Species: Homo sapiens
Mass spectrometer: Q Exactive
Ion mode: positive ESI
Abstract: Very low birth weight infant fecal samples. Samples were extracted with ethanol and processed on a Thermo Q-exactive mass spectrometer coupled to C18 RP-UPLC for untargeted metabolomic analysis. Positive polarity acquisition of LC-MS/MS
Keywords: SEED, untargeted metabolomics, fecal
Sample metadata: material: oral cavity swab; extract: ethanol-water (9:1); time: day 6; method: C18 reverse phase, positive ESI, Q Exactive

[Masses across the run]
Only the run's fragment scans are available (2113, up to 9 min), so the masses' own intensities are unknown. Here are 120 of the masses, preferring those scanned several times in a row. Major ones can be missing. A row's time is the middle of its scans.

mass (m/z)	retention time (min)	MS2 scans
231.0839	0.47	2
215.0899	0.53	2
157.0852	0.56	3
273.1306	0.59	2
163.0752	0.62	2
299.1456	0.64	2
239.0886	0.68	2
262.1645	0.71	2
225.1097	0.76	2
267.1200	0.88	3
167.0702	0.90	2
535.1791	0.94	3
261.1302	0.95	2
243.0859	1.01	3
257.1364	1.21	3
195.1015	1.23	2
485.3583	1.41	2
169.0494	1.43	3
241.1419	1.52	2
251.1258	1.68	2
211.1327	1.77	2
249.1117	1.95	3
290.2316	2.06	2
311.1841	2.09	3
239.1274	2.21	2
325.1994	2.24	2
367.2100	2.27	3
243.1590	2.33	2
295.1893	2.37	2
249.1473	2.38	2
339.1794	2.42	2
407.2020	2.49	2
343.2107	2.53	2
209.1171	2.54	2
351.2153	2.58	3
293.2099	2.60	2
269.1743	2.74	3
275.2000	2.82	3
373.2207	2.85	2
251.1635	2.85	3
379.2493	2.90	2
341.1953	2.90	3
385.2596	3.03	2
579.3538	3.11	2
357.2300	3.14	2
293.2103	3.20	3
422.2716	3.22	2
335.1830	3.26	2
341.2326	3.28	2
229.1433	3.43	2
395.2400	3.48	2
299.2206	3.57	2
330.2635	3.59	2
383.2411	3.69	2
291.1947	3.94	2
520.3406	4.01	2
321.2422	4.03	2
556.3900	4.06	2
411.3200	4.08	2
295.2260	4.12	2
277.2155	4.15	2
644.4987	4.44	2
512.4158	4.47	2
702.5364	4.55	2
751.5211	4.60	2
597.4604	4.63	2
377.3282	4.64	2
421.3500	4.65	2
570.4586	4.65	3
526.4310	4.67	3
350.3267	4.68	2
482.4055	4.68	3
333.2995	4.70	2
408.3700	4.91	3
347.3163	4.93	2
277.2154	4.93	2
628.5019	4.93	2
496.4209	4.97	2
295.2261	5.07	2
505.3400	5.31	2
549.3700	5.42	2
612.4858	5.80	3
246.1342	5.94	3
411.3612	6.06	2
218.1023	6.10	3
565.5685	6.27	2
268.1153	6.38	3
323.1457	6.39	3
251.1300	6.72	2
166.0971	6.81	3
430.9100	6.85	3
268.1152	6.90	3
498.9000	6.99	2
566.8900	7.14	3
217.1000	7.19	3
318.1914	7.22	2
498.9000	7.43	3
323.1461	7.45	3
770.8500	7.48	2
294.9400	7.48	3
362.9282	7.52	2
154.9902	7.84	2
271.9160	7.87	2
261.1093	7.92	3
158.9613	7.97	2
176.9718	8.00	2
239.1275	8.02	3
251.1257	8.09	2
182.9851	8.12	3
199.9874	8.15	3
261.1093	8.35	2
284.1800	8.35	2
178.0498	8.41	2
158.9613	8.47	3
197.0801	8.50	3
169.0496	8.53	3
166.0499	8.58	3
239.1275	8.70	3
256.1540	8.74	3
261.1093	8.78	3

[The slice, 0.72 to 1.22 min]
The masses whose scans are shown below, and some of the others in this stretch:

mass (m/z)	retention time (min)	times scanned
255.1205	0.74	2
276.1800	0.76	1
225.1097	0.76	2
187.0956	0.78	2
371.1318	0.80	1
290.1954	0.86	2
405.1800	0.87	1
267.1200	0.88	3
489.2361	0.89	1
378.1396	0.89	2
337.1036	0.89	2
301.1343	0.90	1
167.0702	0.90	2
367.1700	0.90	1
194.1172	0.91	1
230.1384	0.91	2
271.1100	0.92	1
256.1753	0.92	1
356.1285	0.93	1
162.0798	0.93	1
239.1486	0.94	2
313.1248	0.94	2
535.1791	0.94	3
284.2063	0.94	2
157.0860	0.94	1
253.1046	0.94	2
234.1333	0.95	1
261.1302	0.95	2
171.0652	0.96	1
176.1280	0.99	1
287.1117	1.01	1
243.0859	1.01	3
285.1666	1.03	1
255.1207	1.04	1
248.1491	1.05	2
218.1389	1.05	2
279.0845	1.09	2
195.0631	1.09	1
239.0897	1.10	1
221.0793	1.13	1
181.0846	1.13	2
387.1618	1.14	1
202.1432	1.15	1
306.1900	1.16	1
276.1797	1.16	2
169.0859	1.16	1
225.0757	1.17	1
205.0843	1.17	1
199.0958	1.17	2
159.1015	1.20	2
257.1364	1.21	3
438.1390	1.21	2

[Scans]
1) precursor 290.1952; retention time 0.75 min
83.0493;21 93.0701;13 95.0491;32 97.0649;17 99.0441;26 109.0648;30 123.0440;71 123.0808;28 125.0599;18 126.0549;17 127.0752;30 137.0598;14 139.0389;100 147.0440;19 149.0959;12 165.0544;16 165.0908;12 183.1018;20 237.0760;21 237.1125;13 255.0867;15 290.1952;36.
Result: Ion formula probably C14H28NO5+. This scan alone may not settle the call.
Annotated peaks: 290.1952 C14H28NO5+ (precursor) | 147.0440 C9H7O2+ | 139.0389 C7H7O3+ | 137.0598 C8H9O2+ | 127.0752 C7H11O2+ | 126.0549 C6H8NO2+ | 125.0599 C7H9O2+ | 123.0440 C7H7O2+ | 109.0648 C7H9O+ | 99.0441 C5H7O2+ | 97.0649 C6H9O+ | 95.0491 C6H7O+ | 93.0701 C7H9+ | 83.0493 C5H7O+

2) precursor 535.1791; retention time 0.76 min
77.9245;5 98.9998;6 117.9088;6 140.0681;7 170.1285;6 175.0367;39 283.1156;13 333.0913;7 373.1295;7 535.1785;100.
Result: [M+H]+ of C25H25F3N4O6; best candidate, uncertain: O=[N+]([O-])c1cn2c(n1)OC(COc1ccc(N3CCC(OCc4ccc(OC(F)(F)F)cc4)CC3)cc1)C2. This scan alone may not settle the call.
Ranked candidates for C25H25F3N4O6 [M+H]+: O=[N+]([O-])c1cn2c(n1)OC(COc1ccc(N3CCC(OCc4ccc(OC(F)(F)F)cc4)CC3)cc1)C2 0.57 | none of these 0.43
Annotated peaks: 535.1785 C25H26F3N4O6+ (precursor) | 170.1285 C8H16N3O+ | 140.0681 C5H9F3N+ | 98.9998 C3FN2O+

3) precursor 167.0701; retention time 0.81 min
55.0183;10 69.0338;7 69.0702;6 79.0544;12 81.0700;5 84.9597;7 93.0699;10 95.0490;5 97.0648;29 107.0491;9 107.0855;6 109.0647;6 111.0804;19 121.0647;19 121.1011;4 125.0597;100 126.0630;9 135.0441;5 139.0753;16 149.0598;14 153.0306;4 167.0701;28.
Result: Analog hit: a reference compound | CC1(C)C2CCC1(C(=O)O)C(=O)C2 | [M+H-H2O]+ | delta +1.9793 | +O -CH2. Ion formula C9H11O3+. The link is tentative.
Annotated peaks: 167.0701 C9H11O3+ (precursor) | 149.0598 C9H9O2+ loss of H2O | 139.0753 C8H11O2+ loss of CO | 125.0597 C7H9O2+ loss of C2H2O | 121.0647 C8H9O+ loss of CH2O2 | 111.0804 C7H11O+ loss of C2O2 | 109.0647 C7H9O+ loss of C2H2O2 | 107.0491 C7H7O+ loss of C2H4O2 | 97.0648 C6H9O+ loss of C3H2O2 | 95.0490 C6H7O+ loss of C3H4O2 | 93.0699 C7H9+ loss of C2H2O3 | 81.0700 C6H9+ loss of C3H2O3 | 79.0544 C6H7+ loss of C3H4O3 | 69.0702 C5H9+ loss of C4H2O3 | 69.0338 C4H5O+ loss of C5H6O2 | 55.0183 C3H3O+

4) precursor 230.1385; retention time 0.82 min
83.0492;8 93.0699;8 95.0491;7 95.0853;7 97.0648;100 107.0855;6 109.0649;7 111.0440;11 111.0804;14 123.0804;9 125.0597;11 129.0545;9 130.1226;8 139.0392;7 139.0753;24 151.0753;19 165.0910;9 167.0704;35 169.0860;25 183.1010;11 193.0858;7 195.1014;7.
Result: C11H20NO4+; most likely C11H16O4 as [M+NH4]+. No structure assigned.
Annotated peaks: 195.1014 C11H15O3+ loss of H2O + NH3 | 183.1010 C10H15O3+ loss of CH5NO | 169.0860 C9H13O3+ loss of C2H7NO | 167.0704 C9H11O3+ | 165.0910 C10H13O2+ | 151.0753 C9H11O2+ | 139.0753 C8H11O2+ loss of C3H9NO2 | 129.0545 C6H9O3+ | 125.0597 C7H9O2+ | 111.0804 C7H11O+ | 111.0440 C6H7O2+ | 109.0649 C7H9O+ | 107.0855 C8H11+ | 97.0648 C6H9O+ | 95.0853 C7H11+ | 95.0491 C6H7O+ | 93.0699 C7H9+ | 83.0492 C5H7O+

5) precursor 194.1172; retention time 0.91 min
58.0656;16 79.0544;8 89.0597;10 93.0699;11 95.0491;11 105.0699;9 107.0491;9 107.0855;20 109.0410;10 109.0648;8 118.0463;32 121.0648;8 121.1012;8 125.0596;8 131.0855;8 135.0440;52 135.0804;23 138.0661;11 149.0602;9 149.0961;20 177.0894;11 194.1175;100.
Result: The ion is C11H16NO2+.
Annotated peaks: 194.1175 C11H16NO2+ (precursor) | 149.0602 C9H9O2+ loss of C2H7N | 135.0440 C8H7O2+ loss of C3H9N | 131.0855 C10H11+ loss of CH5NO2 | 125.0596 C7H9O2+ loss of C4H7N | 121.0648 C8H9O+ loss of C3H7NO | 109.0648 C7H9O+ loss of C4H7NO | 107.0855 C8H11+ loss of C3H5NO2 | 107.0491 C7H7O+ loss of C4H9NO | 105.0699 C8H9+ loss of C3H7NO2 | 95.0491 C6H7O+ loss of C5H9NO | 93.0699 C7H9+ | 79.0544 C6H7+ | 58.0656 C3H8N+

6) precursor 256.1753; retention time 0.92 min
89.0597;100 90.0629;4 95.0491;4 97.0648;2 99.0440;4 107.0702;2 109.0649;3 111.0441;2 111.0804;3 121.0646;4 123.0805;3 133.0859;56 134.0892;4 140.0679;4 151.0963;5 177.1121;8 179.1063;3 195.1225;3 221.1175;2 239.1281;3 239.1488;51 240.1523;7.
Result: Likely pentaethylene glycol, OCCOCCOCCOCCOCCO (C10H22O6, [M+NH4]+). Class: Organooxygen compounds.
Ranked candidates for C10H22O6 [M+NH4]+: pentaethylene glycol, OCCOCCOCCOCCOCCO 0.88 | none of these 0.12
Annotated peaks: 239.1488 C10H23O6+ loss of NH3 | 177.1121 C8H17O4+ (piece *CCOCCOCCOCCO) | 151.0963 C6H15O4+ (piece *OCCOCCOCCO) | 99.0440 C5H7O2+ | 95.0491 C6H7O+ | 89.0597 C4H9O2+ (piece *CCOCCO)

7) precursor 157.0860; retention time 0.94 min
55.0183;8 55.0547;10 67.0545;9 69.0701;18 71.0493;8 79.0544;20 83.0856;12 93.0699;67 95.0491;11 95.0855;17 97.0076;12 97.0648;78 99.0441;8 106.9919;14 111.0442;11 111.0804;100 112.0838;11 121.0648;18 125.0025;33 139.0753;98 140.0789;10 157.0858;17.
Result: C8H13O3+; most likely C8H12O3 as [M+H]+. No structure assigned.
Ranked candidates for C8H12O3 [M+H]+: 6-(2-oxopropyl)oxan-2-one, CC(=O)CC1CCCC(=O)O1 0.14 | 5-butanoyloxolan-2-one, CCCC(=O)C1CCC(=O)O1 0.08 | 3-(3-oxobutyl)oxolan-2-one, CC(=O)CCC1CCOC1=O 0.04 | none of these 0.74
Annotated peaks: 157.0858 C8H13O3+ (precursor) | 139.0753 C8H11O2+ loss of H2O | 121.0648 C8H9O+ loss of 2 H2O | 111.0804 C7H11O+ loss of CH2O2 | 111.0442 C6H7O2+ loss of C2H6O | 99.0441 C5H7O2+ loss of C3H6O | 97.0648 C6H9O+ loss of C2H4O2 | 95.0855 C7H11+ loss of CH2O3 | 95.0491 C6H7O+ loss of C2H6O2 | 93.0699 C7H9+ loss of CH2O2 + H2O | 83.0856 C6H11+ loss of C2H2O3 | 79.0544 C6H7+ loss of C2H6O3 | 71.0493 C4H7O+ loss of C4H6O2 | 69.0701 C5H9+ loss of C3H4O3 | 67.0545 C5H7+ loss of C3H6O3 | 55.0547 C4H7+ | 55.0183 C3H3O+

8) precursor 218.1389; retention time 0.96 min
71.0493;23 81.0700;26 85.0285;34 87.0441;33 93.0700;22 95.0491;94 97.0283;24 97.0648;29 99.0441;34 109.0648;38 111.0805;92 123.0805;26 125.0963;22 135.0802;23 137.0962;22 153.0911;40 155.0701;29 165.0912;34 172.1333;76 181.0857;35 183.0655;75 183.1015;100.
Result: The ion is C10H20NO4+. Class: Carboxylic acids and derivatives.
Annotated peaks: 183.1015 C10H15O3+ loss of H2O + NH3 | 172.1333 C9H18NO2+ loss of CH2O2 | 165.0912 C10H13O2+ loss of 2 H2O + NH3 | 155.0701 C8H11O3+ | 153.0911 C9H13O2+ | 137.0962 C9H13O+ | 111.0805 C7H11O+ | 109.0648 C7H9O+ | 99.0441 C5H7O2+ | 97.0648 C6H9O+ | 97.0283 C5H5O2+ | 95.0491 C6H7O+ | 93.0700 C7H9+ | 87.0441 C4H7O2+ | 85.0285 C4H5O2+ | 81.0700 C6H9+ | 71.0493 C4H7O+

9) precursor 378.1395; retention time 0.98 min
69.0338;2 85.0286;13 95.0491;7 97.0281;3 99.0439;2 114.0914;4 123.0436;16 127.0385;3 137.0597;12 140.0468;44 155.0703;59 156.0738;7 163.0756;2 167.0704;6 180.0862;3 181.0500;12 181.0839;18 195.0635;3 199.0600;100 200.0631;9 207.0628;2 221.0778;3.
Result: Glucosyringic acid, COc1cc(C(=O)O)cc(OC)c1OC1OC(CO)C(O)C(O)C1O or a close isomer (C15H20O10, [M+NH4]+).
Ranked candidates for C15H20O10 [M+NH4]+: Glucosyringic acid, COc1cc(C(=O)O)cc(OC)c1OC1OC(CO)C(O)C(O)C1O 0.39 | Benzoic acid + 1O, 2MeO, O-Hex, COc1cc(C(=O)OC2OC(CO)C(O)C(O)C2O)cc(OC)c1O 0.12 | none of these 0.49
Annotated peaks: 199.0600 C9H11O5+ | 181.0500 C9H9O4+ | 167.0704 C9H11O3+ | 155.0703 C8H11O3+ | 140.0468 C7H8O3+• | 137.0597 C8H9O2+ | 123.0436 C7H7O2+ | 95.0491 C6H7O+ | 85.0286 C4H5O2+

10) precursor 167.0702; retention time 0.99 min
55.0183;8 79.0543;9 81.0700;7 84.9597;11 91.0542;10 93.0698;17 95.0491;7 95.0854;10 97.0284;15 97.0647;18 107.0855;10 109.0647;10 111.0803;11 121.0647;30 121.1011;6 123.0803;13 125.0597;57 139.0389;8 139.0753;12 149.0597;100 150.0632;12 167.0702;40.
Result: The ion is C9H11O3+.
Annotated peaks: 167.0702 C9H11O3+ (precursor) | 149.0597 C9H9O2+ loss of H2O | 139.0753 C8H11O2+ loss of CO | 139.0389 C7H7O3+ loss of C2H4 | 125.0597 C7H9O2+ loss of C2H2O | 121.0647 C8H9O+ loss of CH2O2 | 111.0803 C7H11O+ loss of C2O2 | 109.0647 C7H9O+ loss of C2H2O2 | 97.0647 C6H9O+ loss of C3H2O2 | 97.0284 C5H5O2+ loss of C4H6O | 95.0854 C7H11+ loss of C2O3 | 95.0491 C6H7O+ loss of C3H4O2 | 93.0698 C7H9+ loss of C2H2O3 | 91.0542 C7H7+ loss of C2H4O3 | 81.0700 C6H9+ loss of C3H2O3 | 79.0543 C6H7+ loss of C3H4O3 | 55.0183 C3H3O+

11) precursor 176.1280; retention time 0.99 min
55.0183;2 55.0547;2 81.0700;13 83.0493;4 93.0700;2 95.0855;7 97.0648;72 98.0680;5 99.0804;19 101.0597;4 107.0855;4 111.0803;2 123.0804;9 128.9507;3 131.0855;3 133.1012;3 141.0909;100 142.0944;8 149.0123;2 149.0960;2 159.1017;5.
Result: C8H18NO3+; most likely C8H14O3 as [M+NH4]+. No structure assigned.
Ranked candidates for C8H14O3 [M+NH4]+: 5-ethyl-5-[(1R)-1-hydroxyethyl]oxolan-2-one, CCC1(C(C)O)CCC(=O)O1 0.05 | 4-ethyl-5-oxohexanoic acid, CCC(CCC(=O)O)C(C)=O 0.05 | 6-(1-hydroxyethyl)-5-methyloxan-2-one, CC(O)C1OC(=O)CCC1C 0.04 | none of these 0.86
Annotated peaks: 159.1017 C8H15O3+ loss of NH3 | 141.0909 C8H13O2+ loss of H2O + NH3 | 101.0597 C5H9O2+ loss of C3H9NO | 99.0804 C6H11O+ loss of C2H7NO2 | 97.0648 C6H9O+ | 95.0855 C7H11+ | 81.0700 C6H9+

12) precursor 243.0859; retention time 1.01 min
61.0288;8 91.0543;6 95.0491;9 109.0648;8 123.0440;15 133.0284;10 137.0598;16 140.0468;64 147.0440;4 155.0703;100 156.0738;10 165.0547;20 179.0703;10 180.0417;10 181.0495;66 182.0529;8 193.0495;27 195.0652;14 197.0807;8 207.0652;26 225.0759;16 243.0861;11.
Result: The ion is C11H15O6+. Class: Organooxygen compounds.
Annotated peaks: 243.0861 C11H15O6+ (precursor) | 225.0759 C11H13O5+ loss of H2O | 207.0652 C11H11O4+ loss of 2 H2O | 197.0807 C10H13O4+ loss of CH2O2 | 195.0652 C10H11O4+ loss of CH4O2 | 193.0495 C10H9O4+ | 181.0495 C9H9O4+ loss of C2H6O2 | 180.0417 C9H8O4+• | 179.0703 C10H11O3+ loss of CH2O2 + H2O | 165.0547 C9H9O3+ loss of C2H6O3 | 155.0703 C8H11O3+ loss of C3H4O3 | 147.0440 C9H7O2+ | 140.0468 C7H8O3+• | 137.0598 C8H9O2+ | 133.0284 C8H5O2+ | 123.0440 C7H7O2+ | 109.0648 C7H9O+ | 95.0491 C6H7O+ | 91.0543 C7H7+ | 61.0288 C2H5O2+

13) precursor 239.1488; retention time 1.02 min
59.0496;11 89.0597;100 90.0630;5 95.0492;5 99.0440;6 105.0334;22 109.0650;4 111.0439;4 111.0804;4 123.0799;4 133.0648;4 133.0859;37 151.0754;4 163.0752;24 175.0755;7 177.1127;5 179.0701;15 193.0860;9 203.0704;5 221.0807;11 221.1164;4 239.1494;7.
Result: Comes out with scan 6, and together they fit one molecule, C10H22O6, as [M+NH4]+ there and [M+H]+ here. [M+H]+ of C10H22O6; a weak lead is pentaethylene glycol, OCCOCCOCCOCCOCCO or something close to it.
Ranked candidates for C10H22O6 [M+H]+: pentaethylene glycol, OCCOCCOCCOCCOCCO 0.43 | none of these 0.57
Annotated peaks: 239.1494 C10H23O6+ (precursor) | 177.1127 C8H17O4+ loss of C2H6O2 | 111.0804 C7H11O+ | 109.0650 C7H9O+ | 105.0334 C7H5O+ | 99.0440 C5H7O2+ | 95.0492 C6H7O+ | 89.0597 C4H9O2+ | 59.0496 C3H7O+

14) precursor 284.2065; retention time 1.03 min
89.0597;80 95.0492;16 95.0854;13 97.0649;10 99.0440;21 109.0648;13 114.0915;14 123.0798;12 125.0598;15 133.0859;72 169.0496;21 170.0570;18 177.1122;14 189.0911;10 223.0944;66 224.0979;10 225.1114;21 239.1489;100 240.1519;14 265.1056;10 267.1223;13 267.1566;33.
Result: C12H30NO6+; most likely C12H26O6 as [M+NH4]+. No structure assigned. Class: Organooxygen compounds. This scan alone may not settle the call.
Ranked candidates for C12H26O6 [M+NH4]+: 3,6,9,12,15-Pentaoxaheptadecan-1-ol, CCOCCOCCOCCOCCOCCO 0.44 | none of these 0.56
Annotated peaks: 239.1489 C10H23O6+ loss of C2H7N | 125.0598 C7H9O2+ | 109.0648 C7H9O+ | 99.0440 C5H7O2+ | 97.0649 C6H9O+ | 95.0854 C7H11+ | 95.0492 C6H7O+ | 89.0597 C4H9O2+

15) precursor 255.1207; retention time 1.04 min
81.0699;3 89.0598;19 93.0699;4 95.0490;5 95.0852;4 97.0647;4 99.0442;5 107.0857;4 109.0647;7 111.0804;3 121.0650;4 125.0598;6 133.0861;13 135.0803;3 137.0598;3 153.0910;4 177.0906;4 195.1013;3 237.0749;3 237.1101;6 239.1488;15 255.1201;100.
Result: Ion formula probably C11H20NaO5+. This scan alone may not settle the call.
Annotated peaks: 255.1201 C11H20NaO5+ (precursor) | 237.1101 C11H18NaO4+ loss of H2O | 195.1013 C11H15O3+ | 177.0906 C11H13O2+ | 153.0910 C9H13O2+ | 137.0598 C8H9O2+ | 125.0598 C7H9O2+ | 121.0650 C8H9O+ | 111.0804 C7H11O+ | 109.0647 C7H9O+ | 107.0857 C8H11+ | 99.0442 C5H7O2+ | 97.0647 C6H9O+ | 95.0852 C7H11+ | 95.0490 C6H7O+ | 93.0699 C7H9+ | 89.0598 C4H9O2+ | 81.0699 C6H9+

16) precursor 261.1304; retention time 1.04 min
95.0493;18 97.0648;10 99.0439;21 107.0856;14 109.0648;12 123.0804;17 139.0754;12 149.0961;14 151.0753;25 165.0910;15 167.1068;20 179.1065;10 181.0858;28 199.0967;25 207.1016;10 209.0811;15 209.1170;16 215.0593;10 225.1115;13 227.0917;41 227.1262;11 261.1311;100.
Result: Appears at about the same time as scan 6, and the two masses fit one molecule, C10H22O6, as [M+NH4]+ there and [M+Na]+ here. That would make the ion C10H22NaO6+.
Annotated peaks: 261.1311 C10H22NaO6+ (precursor) | 167.1068 C10H15O2+ | 165.0910 C10H13O2+ | 151.0753 C9H11O2+ | 139.0754 C8H11O2+ | 109.0648 C7H9O+ | 107.0856 C8H11+ | 99.0439 C5H7O2+ | 97.0648 C6H9O+ | 95.0493 C6H7O+

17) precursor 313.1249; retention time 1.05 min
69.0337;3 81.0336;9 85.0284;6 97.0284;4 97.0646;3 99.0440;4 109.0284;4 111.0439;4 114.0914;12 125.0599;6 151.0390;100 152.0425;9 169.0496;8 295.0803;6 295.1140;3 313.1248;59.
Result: Ion formula probably C13H22NaO7+. This scan alone may not settle the call.
Annotated peaks: 313.1248 C13H22NaO7+ (precursor) | 169.0496 C8H9O4+ | 151.0390 C8H7O3+ | 125.0599 C7H9O2+ | 111.0439 C6H7O2+ | 109.0284 C6H5O2+ | 99.0440 C5H7O2+ | 97.0284 C5H5O2+ | 85.0284 C4H5O2+ | 81.0336 C5H5O+

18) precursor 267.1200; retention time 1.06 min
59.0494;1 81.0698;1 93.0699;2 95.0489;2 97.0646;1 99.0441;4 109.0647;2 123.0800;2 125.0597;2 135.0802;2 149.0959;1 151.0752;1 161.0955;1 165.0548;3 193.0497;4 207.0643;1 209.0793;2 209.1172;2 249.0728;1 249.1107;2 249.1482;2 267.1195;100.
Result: C12H20NaO5+; most likely C12H20O5 as [M+Na]+. No structure assigned. This scan alone may not settle the call.
Annotated peaks: 267.1195 C12H20NaO5+ (precursor) | 249.1107 C12H18NaO4+ loss of H2O | 209.1172 C12H17O3+ | 207.0643 C9H12NaO4+ loss of C3H8O | 165.0548 C9H9O3+ | 161.0955 C11H13O+ | 151.0752 C9H11O2+ | 125.0597 C7H9O2+ | 109.0647 C7H9O+ | 99.0441 C5H7O2+ | 97.0646 C6H9O+ | 95.0489 C6H7O+ | 93.0699 C7H9+ | 81.0698 C6H9+ | 59.0494 C3H7O+

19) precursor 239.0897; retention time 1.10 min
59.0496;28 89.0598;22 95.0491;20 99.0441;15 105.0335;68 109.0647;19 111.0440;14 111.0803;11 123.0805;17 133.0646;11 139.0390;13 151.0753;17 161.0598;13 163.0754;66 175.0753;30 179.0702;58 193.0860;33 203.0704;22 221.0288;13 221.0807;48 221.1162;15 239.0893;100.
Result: Ion formula probably C12H15O5+. This scan alone may not settle the call.
Annotated peaks: 239.0893 C12H15O5+ (precursor) | 221.0807 C12H13O4+ loss of H2O | 203.0704 C12H11O3+ loss of 2 H2O | 193.0860 C11H13O3+ loss of CH2O2 | 179.0702 C10H11O3+ loss of C2H4O2 | 175.0753 C11H11O2+ loss of CH2O2 + H2O | 163.0754 C10H11O2+ loss of C2H4O3 | 161.0598 C10H9O2+ loss of C2H6O3 | 151.0753 C9H11O2+ loss of C3H4O3 | 139.0390 C7H7O3+ | 133.0646 C9H9O+ | 111.0803 C7H11O+ | 111.0440 C6H7O2+ | 109.0647 C7H9O+ | 105.0335 C7H5O+ | 99.0441 C5H7O2+ | 95.0491 C6H7O+ | 89.0598 C4H9O2+ | 59.0496 C3H7O+

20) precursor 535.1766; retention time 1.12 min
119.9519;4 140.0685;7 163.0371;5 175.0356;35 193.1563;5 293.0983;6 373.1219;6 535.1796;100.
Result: C24H32NaO12+; most likely C24H32O12 as [M+Na]+. No structure assigned.
Annotated peaks: 535.1796 C24H32NaO12+ (precursor) | 193.1563 C11H22NaO+ | 175.0356 C8H8NaO3+ | 163.0371 C7H8NaO3+

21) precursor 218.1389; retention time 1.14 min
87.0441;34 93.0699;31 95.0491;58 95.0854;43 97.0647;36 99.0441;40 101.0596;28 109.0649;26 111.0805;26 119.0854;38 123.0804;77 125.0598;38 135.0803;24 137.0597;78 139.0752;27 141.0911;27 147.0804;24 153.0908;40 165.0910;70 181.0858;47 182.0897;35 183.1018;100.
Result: C10H20NO4+; most likely C10H16O4 as [M+NH4]+. No structure assigned.
Annotated peaks: 183.1018 C10H15O3+ loss of H2O + NH3 | 165.0910 C10H13O2+ loss of 2 H2O + NH3 | 153.0908 C9H13O2+ | 147.0804 C10H11O+ | 141.0911 C8H13O2+ loss of C2H7NO2 | 139.0752 C8H11O2+ | 137.0597 C8H9O2+ | 125.0598 C7H9O2+ | 119.0854 C9H11+ | 111.0805 C7H11O+ | 109.0649 C7H9O+ | 101.0596 C5H9O2+ | 99.0441 C5H7O2+ | 97.0647 C6H9O+ | 95.0854 C7H11+ | 95.0491 C6H7O+ | 93.0699 C7H9+ | 87.0441 C4H7O2+

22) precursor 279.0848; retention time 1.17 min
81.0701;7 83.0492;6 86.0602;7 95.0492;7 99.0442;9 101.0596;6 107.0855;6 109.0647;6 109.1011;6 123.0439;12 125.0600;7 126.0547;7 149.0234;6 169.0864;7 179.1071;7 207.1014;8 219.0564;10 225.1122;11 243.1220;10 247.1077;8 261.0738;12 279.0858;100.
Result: Ion formula probably C14H15O6+. This scan alone may not settle the call.
Annotated peaks: 279.0858 C14H15O6+ (precursor) | 261.0738 C14H13O5+ loss of H2O | 207.1014 C12H15O3+ loss of C2O3 | 179.1071 C11H15O2+ loss of C3O4 | 149.0234 C8H5O3+ | 125.0600 C7H9O2+ | 123.0439 C7H7O2+ | 109.0647 C7H9O+ | 107.0855 C8H11+ | 101.0596 C5H9O2+ | 99.0442 C5H7O2+ | 95.0492 C6H7O+ | 83.0492 C5H7O+ | 81.0701 C6H9+

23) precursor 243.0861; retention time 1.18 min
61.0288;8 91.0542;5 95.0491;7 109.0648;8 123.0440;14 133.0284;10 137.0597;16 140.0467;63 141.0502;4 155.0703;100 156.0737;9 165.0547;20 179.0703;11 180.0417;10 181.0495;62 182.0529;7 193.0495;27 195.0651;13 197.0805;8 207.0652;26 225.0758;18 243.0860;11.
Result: C11H15O6+; most likely C11H14O6 as [M+H]+. No structure assigned.
Ranked candidates for C11H14O6 [M+H]+: 2,3-dihydroxy-1-(4-hydroxy-3,5-dimethoxyphenyl)propan-1-one, COc1cc(C(=O)C(O)CO)cc(OC)c1O 0.48 | methyl 2-hydroxy-2-(4-hydroxy-3,5-dimethoxyphenyl)acetate, COC(=O)C(O)c1cc(OC)c(O)c(OC)c1 0.04 | none of these 0.48
Annotated peaks: 243.0860 C11H15O6+ (precursor) | 225.0758 C11H13O5+ loss of H2O | 207.0652 C11H11O4+ loss of 2 H2O | 197.0805 C10H13O4+ loss of CH2O2 | 195.0651 C10H11O4+ loss of CH4O2 | 193.0495 C10H9O4+ | 181.0495 C9H9O4+ loss of C2H6O2 | 180.0417 C9H8O4+• | 179.0703 C10H11O3+ loss of CH2O2 + H2O | 165.0547 C9H9O3+ loss of C2H6O3 | 155.0703 C8H11O3+ loss of C3H4O3 | 140.0467 C7H8O3+• | 137.0597 C8H9O2+ | 133.0284 C8H5O2+ | 123.0440 C7H7O2+ | 109.0648 C7H9O+ | 95.0491 C6H7O+ | 91.0542 C7H7+ | 61.0288 C2H5O2+

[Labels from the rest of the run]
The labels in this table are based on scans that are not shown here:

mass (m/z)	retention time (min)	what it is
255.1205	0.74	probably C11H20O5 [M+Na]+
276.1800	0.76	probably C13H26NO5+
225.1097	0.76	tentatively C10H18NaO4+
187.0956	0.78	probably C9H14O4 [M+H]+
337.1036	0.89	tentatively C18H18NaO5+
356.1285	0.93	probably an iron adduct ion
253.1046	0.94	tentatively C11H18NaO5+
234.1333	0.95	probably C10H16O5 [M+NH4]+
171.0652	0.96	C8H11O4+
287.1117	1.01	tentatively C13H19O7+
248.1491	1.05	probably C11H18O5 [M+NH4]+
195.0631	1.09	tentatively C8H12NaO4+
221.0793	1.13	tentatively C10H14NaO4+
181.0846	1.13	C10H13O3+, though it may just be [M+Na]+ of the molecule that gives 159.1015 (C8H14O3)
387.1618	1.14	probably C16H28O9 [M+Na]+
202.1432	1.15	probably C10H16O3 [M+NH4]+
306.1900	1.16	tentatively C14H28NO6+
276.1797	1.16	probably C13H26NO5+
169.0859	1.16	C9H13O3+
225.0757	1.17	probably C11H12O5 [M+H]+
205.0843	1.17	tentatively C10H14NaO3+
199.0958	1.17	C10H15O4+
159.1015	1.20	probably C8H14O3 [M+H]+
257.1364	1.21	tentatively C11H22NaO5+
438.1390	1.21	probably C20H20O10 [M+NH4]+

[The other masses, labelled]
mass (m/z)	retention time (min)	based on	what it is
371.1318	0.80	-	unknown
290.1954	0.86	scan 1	tentatively C14H28NO5+
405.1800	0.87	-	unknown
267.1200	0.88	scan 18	probably C12H20O5 [M+Na]+
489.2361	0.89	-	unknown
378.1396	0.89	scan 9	Glucosyringic acid or an isomer, C15H20O10 [M+NH4]+
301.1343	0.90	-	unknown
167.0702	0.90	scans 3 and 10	C9H11O3+
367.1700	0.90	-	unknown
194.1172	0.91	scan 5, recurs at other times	C11H16NO2+ (perhaps background, or a peak's tail)
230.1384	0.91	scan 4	probably C11H16O4 [M+NH4]+
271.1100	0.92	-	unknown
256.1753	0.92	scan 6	likely pentaethylene glycol, C10H22O6 [M+NH4]+, usually a lab contaminant
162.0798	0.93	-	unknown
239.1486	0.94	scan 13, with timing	probably [M+H]+ of the molecule that gives 256.1753 (likely pentaethylene glycol), usually a lab contaminant
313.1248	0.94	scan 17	tentatively C13H22NaO7+
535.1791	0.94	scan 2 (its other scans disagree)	tentatively O=[N+]([O-])c1cn2c(n1)OC(COc1ccc(N3CCC(OCc4ccc(OC(F)(F)F)cc4)CC3)cc1)C2, C25H25F3N4O6 [M+H]+
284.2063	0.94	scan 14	probably C12H26O6 [M+NH4]+
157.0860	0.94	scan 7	probably C8H12O3 [M+H]+
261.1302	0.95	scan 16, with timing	probably [M+Na]+ of the molecule that gives 256.1753 (likely pentaethylene glycol), usually a lab contaminant
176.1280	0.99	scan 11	probably C8H14O3 [M+NH4]+
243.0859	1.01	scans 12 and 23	probably C11H14O6 [M+H]+
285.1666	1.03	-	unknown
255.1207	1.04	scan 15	tentatively C11H20NaO5+
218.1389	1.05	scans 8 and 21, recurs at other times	probably C10H16O4 [M+NH4]+ (perhaps background, or a peak's tail)
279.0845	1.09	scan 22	tentatively C14H15O6+
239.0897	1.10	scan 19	tentatively C12H15O5+

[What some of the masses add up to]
- At 0.92 min, 3 masses probably come from one molecule, likely pentaethylene glycol (C10H22O6), usually a lab contaminant: 256.1753 [M+NH4]+, 239.1486 [M+H]+ and 261.1302 [M+Na]+.